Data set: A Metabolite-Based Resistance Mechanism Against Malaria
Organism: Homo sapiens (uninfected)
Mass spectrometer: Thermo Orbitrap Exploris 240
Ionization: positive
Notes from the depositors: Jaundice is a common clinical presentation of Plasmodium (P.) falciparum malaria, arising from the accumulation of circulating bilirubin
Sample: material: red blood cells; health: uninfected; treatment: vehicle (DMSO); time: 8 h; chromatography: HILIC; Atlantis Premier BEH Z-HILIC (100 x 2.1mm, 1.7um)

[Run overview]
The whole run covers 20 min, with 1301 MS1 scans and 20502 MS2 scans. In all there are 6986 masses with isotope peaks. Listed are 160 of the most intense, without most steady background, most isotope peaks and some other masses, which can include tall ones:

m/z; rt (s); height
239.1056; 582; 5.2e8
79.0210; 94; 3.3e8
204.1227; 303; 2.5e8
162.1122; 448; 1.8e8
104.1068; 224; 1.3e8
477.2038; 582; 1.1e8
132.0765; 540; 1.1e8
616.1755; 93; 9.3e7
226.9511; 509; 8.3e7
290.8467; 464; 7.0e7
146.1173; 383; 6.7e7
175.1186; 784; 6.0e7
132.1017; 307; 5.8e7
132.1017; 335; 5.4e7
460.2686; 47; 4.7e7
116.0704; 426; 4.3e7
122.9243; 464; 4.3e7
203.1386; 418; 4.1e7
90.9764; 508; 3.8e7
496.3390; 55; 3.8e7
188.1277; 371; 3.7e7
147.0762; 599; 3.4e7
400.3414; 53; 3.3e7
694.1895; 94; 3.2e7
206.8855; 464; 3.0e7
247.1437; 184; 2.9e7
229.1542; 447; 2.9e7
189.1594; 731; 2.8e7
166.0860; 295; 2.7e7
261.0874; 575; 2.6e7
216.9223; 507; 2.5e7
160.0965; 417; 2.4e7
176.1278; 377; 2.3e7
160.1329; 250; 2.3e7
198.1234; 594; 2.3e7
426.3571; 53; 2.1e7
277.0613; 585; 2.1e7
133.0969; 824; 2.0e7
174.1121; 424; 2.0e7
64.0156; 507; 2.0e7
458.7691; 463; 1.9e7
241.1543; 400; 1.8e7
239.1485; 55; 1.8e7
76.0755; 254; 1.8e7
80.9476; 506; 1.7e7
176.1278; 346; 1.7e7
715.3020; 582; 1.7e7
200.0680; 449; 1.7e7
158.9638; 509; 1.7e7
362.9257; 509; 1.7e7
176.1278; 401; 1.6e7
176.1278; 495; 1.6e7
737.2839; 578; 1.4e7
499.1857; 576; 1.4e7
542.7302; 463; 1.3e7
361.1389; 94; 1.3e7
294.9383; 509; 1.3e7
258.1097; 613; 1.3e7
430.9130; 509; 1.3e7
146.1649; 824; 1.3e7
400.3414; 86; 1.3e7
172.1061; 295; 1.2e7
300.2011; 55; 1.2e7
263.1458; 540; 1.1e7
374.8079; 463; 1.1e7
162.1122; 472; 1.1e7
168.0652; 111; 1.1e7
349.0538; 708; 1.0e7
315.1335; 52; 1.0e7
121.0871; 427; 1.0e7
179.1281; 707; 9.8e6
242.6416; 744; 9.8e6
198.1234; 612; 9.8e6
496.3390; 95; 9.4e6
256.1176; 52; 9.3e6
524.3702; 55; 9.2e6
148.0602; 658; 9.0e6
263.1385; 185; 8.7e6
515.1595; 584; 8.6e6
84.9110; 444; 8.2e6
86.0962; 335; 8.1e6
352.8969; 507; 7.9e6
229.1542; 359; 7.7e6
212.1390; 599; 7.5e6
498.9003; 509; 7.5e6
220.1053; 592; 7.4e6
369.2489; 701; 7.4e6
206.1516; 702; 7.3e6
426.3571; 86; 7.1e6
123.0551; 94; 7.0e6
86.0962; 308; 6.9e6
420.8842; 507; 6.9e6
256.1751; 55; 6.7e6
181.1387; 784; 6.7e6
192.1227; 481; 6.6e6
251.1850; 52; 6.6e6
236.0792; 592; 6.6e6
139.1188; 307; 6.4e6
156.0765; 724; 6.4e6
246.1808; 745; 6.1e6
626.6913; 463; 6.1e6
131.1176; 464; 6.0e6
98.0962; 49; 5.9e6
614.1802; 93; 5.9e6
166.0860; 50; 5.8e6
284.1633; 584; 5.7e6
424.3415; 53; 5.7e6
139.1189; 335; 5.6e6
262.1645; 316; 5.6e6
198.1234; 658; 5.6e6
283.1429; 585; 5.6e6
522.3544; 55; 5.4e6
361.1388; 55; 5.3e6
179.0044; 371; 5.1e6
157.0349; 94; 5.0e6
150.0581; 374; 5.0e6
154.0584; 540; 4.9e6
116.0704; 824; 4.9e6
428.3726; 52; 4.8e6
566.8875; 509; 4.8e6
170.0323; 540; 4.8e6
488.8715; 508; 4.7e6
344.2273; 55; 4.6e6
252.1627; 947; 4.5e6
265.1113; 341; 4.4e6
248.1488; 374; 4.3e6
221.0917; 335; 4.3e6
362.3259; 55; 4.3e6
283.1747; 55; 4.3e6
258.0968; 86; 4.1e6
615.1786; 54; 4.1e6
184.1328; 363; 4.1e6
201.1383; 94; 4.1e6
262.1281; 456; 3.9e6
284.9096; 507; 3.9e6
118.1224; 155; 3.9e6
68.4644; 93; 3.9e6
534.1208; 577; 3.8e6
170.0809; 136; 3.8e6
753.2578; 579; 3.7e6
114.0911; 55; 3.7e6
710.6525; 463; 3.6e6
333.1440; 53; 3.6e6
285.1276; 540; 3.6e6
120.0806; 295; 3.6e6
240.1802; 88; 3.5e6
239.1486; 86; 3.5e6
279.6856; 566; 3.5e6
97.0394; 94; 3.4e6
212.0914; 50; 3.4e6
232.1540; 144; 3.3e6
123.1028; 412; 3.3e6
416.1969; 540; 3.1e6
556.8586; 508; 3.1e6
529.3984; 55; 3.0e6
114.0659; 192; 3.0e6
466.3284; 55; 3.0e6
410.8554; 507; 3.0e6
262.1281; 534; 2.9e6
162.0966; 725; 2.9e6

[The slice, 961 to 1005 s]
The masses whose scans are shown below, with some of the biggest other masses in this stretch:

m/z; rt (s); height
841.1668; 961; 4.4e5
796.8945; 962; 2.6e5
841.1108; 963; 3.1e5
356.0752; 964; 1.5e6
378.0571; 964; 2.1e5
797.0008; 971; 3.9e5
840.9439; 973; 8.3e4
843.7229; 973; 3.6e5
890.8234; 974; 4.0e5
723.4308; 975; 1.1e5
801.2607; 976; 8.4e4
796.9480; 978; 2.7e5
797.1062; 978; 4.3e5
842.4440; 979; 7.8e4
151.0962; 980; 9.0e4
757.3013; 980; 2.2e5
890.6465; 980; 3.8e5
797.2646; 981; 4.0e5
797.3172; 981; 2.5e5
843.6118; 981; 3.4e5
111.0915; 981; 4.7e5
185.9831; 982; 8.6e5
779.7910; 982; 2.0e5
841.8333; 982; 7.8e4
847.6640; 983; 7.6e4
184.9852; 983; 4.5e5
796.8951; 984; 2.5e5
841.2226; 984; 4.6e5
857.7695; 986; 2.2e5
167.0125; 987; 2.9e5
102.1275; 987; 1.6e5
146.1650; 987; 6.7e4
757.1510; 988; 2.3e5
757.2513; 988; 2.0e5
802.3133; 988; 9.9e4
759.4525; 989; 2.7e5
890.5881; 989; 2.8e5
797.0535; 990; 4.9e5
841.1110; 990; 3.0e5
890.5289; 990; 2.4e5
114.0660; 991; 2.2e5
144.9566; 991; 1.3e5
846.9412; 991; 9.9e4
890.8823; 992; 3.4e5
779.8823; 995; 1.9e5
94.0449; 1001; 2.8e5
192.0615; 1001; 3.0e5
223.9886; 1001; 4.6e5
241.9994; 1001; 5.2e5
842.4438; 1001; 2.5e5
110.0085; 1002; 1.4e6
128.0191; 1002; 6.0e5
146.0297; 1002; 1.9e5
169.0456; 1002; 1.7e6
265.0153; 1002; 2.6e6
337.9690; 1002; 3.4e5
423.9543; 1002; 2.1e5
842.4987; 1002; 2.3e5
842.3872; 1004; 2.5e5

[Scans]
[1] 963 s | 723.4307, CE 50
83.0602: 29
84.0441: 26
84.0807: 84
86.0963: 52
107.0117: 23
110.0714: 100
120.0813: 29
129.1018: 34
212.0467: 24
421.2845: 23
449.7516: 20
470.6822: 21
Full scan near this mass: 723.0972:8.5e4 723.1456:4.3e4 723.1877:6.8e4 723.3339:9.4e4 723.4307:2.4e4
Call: No formula scored well. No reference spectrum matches. The spectrum may be mixed.

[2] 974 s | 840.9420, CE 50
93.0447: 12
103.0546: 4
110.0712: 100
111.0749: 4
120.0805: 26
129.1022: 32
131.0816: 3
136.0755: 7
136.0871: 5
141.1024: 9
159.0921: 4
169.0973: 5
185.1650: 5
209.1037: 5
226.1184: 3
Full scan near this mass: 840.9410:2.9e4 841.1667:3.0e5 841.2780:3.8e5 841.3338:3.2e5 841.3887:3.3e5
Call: No formula scored well. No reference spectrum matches. The spectrum may be mixed.

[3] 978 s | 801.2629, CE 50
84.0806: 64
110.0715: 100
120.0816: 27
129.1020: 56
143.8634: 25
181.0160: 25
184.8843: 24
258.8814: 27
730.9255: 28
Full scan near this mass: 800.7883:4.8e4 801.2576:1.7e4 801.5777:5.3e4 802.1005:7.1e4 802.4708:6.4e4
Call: No formula scored well. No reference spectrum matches. The spectrum may be mixed.

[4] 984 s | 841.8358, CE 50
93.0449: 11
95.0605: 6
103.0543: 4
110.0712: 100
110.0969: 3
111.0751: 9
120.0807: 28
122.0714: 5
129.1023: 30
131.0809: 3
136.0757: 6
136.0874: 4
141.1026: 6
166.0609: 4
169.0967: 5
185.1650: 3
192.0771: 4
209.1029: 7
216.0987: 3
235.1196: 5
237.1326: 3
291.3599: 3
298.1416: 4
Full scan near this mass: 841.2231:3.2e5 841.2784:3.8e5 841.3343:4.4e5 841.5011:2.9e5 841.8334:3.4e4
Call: No formula scored well. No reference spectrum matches. The spectrum may be mixed.

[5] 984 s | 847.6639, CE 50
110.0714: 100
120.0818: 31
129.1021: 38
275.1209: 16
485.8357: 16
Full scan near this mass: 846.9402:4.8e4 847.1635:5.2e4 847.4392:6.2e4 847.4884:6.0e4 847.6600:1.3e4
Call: No formula scored well. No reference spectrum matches. The spectrum may be mixed.

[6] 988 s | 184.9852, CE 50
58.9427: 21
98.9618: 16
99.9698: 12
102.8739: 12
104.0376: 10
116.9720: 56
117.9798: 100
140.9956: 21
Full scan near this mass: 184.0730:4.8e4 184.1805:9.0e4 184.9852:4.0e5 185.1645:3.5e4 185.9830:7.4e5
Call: Reads as inorganic or metal-containing ion.

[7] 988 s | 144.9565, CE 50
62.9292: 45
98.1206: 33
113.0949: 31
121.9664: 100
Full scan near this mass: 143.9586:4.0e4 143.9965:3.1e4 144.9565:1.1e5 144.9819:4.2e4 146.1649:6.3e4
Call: Reads as inorganic or metal-containing ion. A better scan would help confirm this.

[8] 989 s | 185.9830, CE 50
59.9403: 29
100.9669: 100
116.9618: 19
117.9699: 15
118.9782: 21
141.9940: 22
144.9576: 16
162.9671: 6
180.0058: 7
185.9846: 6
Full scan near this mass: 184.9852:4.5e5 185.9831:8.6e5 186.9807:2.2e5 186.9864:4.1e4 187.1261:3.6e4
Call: Reads as inorganic or metal-containing ion.

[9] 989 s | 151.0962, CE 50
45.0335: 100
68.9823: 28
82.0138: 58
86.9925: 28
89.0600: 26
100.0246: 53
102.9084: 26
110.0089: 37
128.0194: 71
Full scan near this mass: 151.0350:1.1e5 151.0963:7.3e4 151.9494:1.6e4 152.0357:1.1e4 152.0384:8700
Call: Tentatively Triethylene glycol, OCCOCCOCCO or a related isomer (C6H14O4, [M+H]+). Much of the strong signal is not assigned to this ion. The spectrum may be mixed.

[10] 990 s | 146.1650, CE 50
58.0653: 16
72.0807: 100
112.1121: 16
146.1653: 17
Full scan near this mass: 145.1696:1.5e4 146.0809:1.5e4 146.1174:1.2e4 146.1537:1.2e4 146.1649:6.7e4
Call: [M+H]+ of C7H19N3; probably spermidine, NCCCCNCCCN or a near isomer. Class: Organonitrogen compounds.
Ranked candidates for C7H19N3 [M+H]+: spermidine, NCCCCNCCCN, p=0.45; none of these, p=0.55
Peak assignments: 58.0653 C3H8N+; 72.0807 C4H10N+; 146.1653 C7H20N3+ precursor

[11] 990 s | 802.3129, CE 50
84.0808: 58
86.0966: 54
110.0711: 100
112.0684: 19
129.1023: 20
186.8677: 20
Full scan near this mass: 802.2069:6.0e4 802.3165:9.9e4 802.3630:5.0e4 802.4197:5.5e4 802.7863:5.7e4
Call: No formula scored well. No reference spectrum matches. The spectrum may be mixed.

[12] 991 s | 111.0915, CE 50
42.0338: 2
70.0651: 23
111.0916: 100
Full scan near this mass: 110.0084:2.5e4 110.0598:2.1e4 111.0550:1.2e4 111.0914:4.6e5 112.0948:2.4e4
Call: The ion is C6H11N2+. A better scan would help confirm this.
Peak assignments: 42.0338 C2H4N+; 70.0651 C4H8N+; 111.0916 C6H11N2+ precursor

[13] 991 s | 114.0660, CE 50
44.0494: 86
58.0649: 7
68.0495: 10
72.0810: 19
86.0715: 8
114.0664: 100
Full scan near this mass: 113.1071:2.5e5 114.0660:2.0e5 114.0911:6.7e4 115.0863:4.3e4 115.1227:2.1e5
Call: Likely Creatinine, CN1CC(=O)NC1=N (C4H7N3O, [M+H]+). Class: Carboxylic acids and derivatives.
Ranked candidates for C4H7N3O [M+H]+: Creatinine, CN1CC(=O)NC1=N, p=0.86; none of these, p=0.14
Peak assignments: 44.0494 C2H6N+; 58.0649 C3H8N+; 86.0715 C3H8N3+; 114.0664 C4H8N3O+ precursor

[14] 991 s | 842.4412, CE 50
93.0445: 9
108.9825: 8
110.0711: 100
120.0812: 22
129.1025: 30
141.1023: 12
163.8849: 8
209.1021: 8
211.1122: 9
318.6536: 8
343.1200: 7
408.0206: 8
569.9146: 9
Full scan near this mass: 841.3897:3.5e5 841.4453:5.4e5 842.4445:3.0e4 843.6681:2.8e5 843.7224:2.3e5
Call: No formula scored well. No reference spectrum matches. The spectrum may be mixed.

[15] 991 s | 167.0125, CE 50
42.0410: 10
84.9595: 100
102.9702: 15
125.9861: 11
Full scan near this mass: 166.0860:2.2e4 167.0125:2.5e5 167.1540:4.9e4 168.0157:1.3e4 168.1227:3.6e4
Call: Reads as inorganic or metal-containing ion.

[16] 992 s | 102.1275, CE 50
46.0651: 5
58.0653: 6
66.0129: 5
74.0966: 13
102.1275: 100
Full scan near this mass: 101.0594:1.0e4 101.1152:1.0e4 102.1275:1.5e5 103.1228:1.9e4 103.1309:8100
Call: Likely Triethylamine, CCN(CC)CC (C6H15N, [M+H]+). Class: Organonitrogen compounds.
Ranked candidates for C6H15N [M+H]+: Triethylamine, CCN(CC)CC, p=0.70; none of these, p=0.30
Peak assignments: 46.0651 C2H8N+; 58.0653 C3H8N+; 74.0966 C4H12N+; 102.1275 C6H16N+ precursor

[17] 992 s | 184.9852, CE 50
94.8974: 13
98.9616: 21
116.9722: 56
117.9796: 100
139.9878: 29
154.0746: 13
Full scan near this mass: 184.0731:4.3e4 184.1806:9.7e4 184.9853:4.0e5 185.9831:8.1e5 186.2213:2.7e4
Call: Reads as inorganic or metal-containing ion.

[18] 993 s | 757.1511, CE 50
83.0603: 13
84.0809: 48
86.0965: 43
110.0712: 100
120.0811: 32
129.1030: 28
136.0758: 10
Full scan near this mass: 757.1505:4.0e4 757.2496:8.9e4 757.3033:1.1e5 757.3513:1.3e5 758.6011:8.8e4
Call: No formula scored well. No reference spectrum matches. The spectrum may be mixed.

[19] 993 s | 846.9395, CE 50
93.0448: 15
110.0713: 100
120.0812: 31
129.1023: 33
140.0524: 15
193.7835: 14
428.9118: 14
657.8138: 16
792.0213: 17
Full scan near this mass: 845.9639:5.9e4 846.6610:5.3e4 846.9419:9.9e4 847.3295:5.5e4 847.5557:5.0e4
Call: No formula scored well. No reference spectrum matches. The spectrum may be mixed.

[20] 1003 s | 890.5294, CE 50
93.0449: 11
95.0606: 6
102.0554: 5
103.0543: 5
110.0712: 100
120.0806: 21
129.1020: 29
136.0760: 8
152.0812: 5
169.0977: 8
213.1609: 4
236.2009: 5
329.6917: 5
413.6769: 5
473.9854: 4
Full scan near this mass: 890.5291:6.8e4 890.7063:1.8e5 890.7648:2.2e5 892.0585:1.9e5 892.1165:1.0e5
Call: Ion C46H69N10O8+, likely [M+H]+ of C46H68N10O8; structure open. What was isolated is the M+1 isotope of that ion. The spectrum may be mixed.

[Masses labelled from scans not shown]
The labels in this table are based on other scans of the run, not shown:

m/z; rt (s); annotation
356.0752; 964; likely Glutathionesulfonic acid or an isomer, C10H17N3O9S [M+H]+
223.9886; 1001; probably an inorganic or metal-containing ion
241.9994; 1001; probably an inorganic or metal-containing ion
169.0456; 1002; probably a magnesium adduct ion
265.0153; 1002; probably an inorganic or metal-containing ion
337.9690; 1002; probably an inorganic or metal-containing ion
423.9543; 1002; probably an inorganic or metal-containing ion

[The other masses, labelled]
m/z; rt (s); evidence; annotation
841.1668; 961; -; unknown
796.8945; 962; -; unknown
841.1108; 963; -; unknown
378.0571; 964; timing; probably [M+Na]+ of the molecule that gives 356.0752 (likely Glutathionesulfonic acid or an isomer)
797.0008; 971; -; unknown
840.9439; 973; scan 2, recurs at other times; unknown (perhaps background, or a peak's tail)
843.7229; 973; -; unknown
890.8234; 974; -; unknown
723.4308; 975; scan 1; unknown
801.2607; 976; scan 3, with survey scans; probably an isotope peak of 799.2644
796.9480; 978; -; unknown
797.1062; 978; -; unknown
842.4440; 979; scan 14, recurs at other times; unknown (perhaps background, or a peak's tail)
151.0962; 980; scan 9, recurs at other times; tentatively Triethylene glycol or an isomer, C6H14O4 [M+H]+ (the spectrum may be mixed), usually a lab contaminant (perhaps background, or a peak's tail)
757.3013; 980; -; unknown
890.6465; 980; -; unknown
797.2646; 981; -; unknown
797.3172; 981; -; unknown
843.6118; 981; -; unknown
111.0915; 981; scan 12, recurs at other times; probably C6H11N2+ (perhaps background, or a peak's tail)
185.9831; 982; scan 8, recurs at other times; probably an inorganic or metal-containing ion (perhaps background, or a peak's tail)
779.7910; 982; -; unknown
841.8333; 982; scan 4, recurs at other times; unknown (perhaps background, or a peak's tail)
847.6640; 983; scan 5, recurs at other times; unknown (perhaps background, or a peak's tail)
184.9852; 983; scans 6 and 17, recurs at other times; probably an inorganic or metal-containing ion (perhaps background, or a peak's tail)
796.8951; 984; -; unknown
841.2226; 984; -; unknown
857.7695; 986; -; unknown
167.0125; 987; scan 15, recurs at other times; probably an inorganic or metal-containing ion (perhaps background, or a peak's tail)
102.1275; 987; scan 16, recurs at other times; likely Triethylamine, C6H15N [M+H]+, usually a lab contaminant (perhaps background, or a peak's tail)
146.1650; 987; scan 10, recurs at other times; likely spermidine or an isomer, C7H19N3 [M+H]+ (perhaps background, or a peak's tail)
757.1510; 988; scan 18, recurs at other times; unknown (perhaps background, or a peak's tail)
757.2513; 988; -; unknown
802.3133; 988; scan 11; unknown
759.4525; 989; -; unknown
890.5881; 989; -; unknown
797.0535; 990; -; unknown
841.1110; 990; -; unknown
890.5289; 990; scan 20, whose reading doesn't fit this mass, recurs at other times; unknown (perhaps background, or a peak's tail)
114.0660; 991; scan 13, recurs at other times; likely Creatinine, C4H7N3O [M+H]+ (perhaps background, or a peak's tail)
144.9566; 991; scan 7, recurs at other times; probably an inorganic or metal-containing ion (perhaps background, or a peak's tail)
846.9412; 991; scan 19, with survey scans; probably an isotope peak of 844.9432
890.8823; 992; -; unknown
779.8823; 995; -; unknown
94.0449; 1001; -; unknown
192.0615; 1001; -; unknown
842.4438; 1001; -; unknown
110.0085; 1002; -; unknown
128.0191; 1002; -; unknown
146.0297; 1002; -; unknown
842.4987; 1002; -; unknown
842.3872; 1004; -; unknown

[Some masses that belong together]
- At 964 s, 2 masses probably come from one molecule, likely Glutathionesulfonic acid or an isomer (C10H17N3O9S): 356.0752 [M+H]+ and 378.0571 [M+Na]+.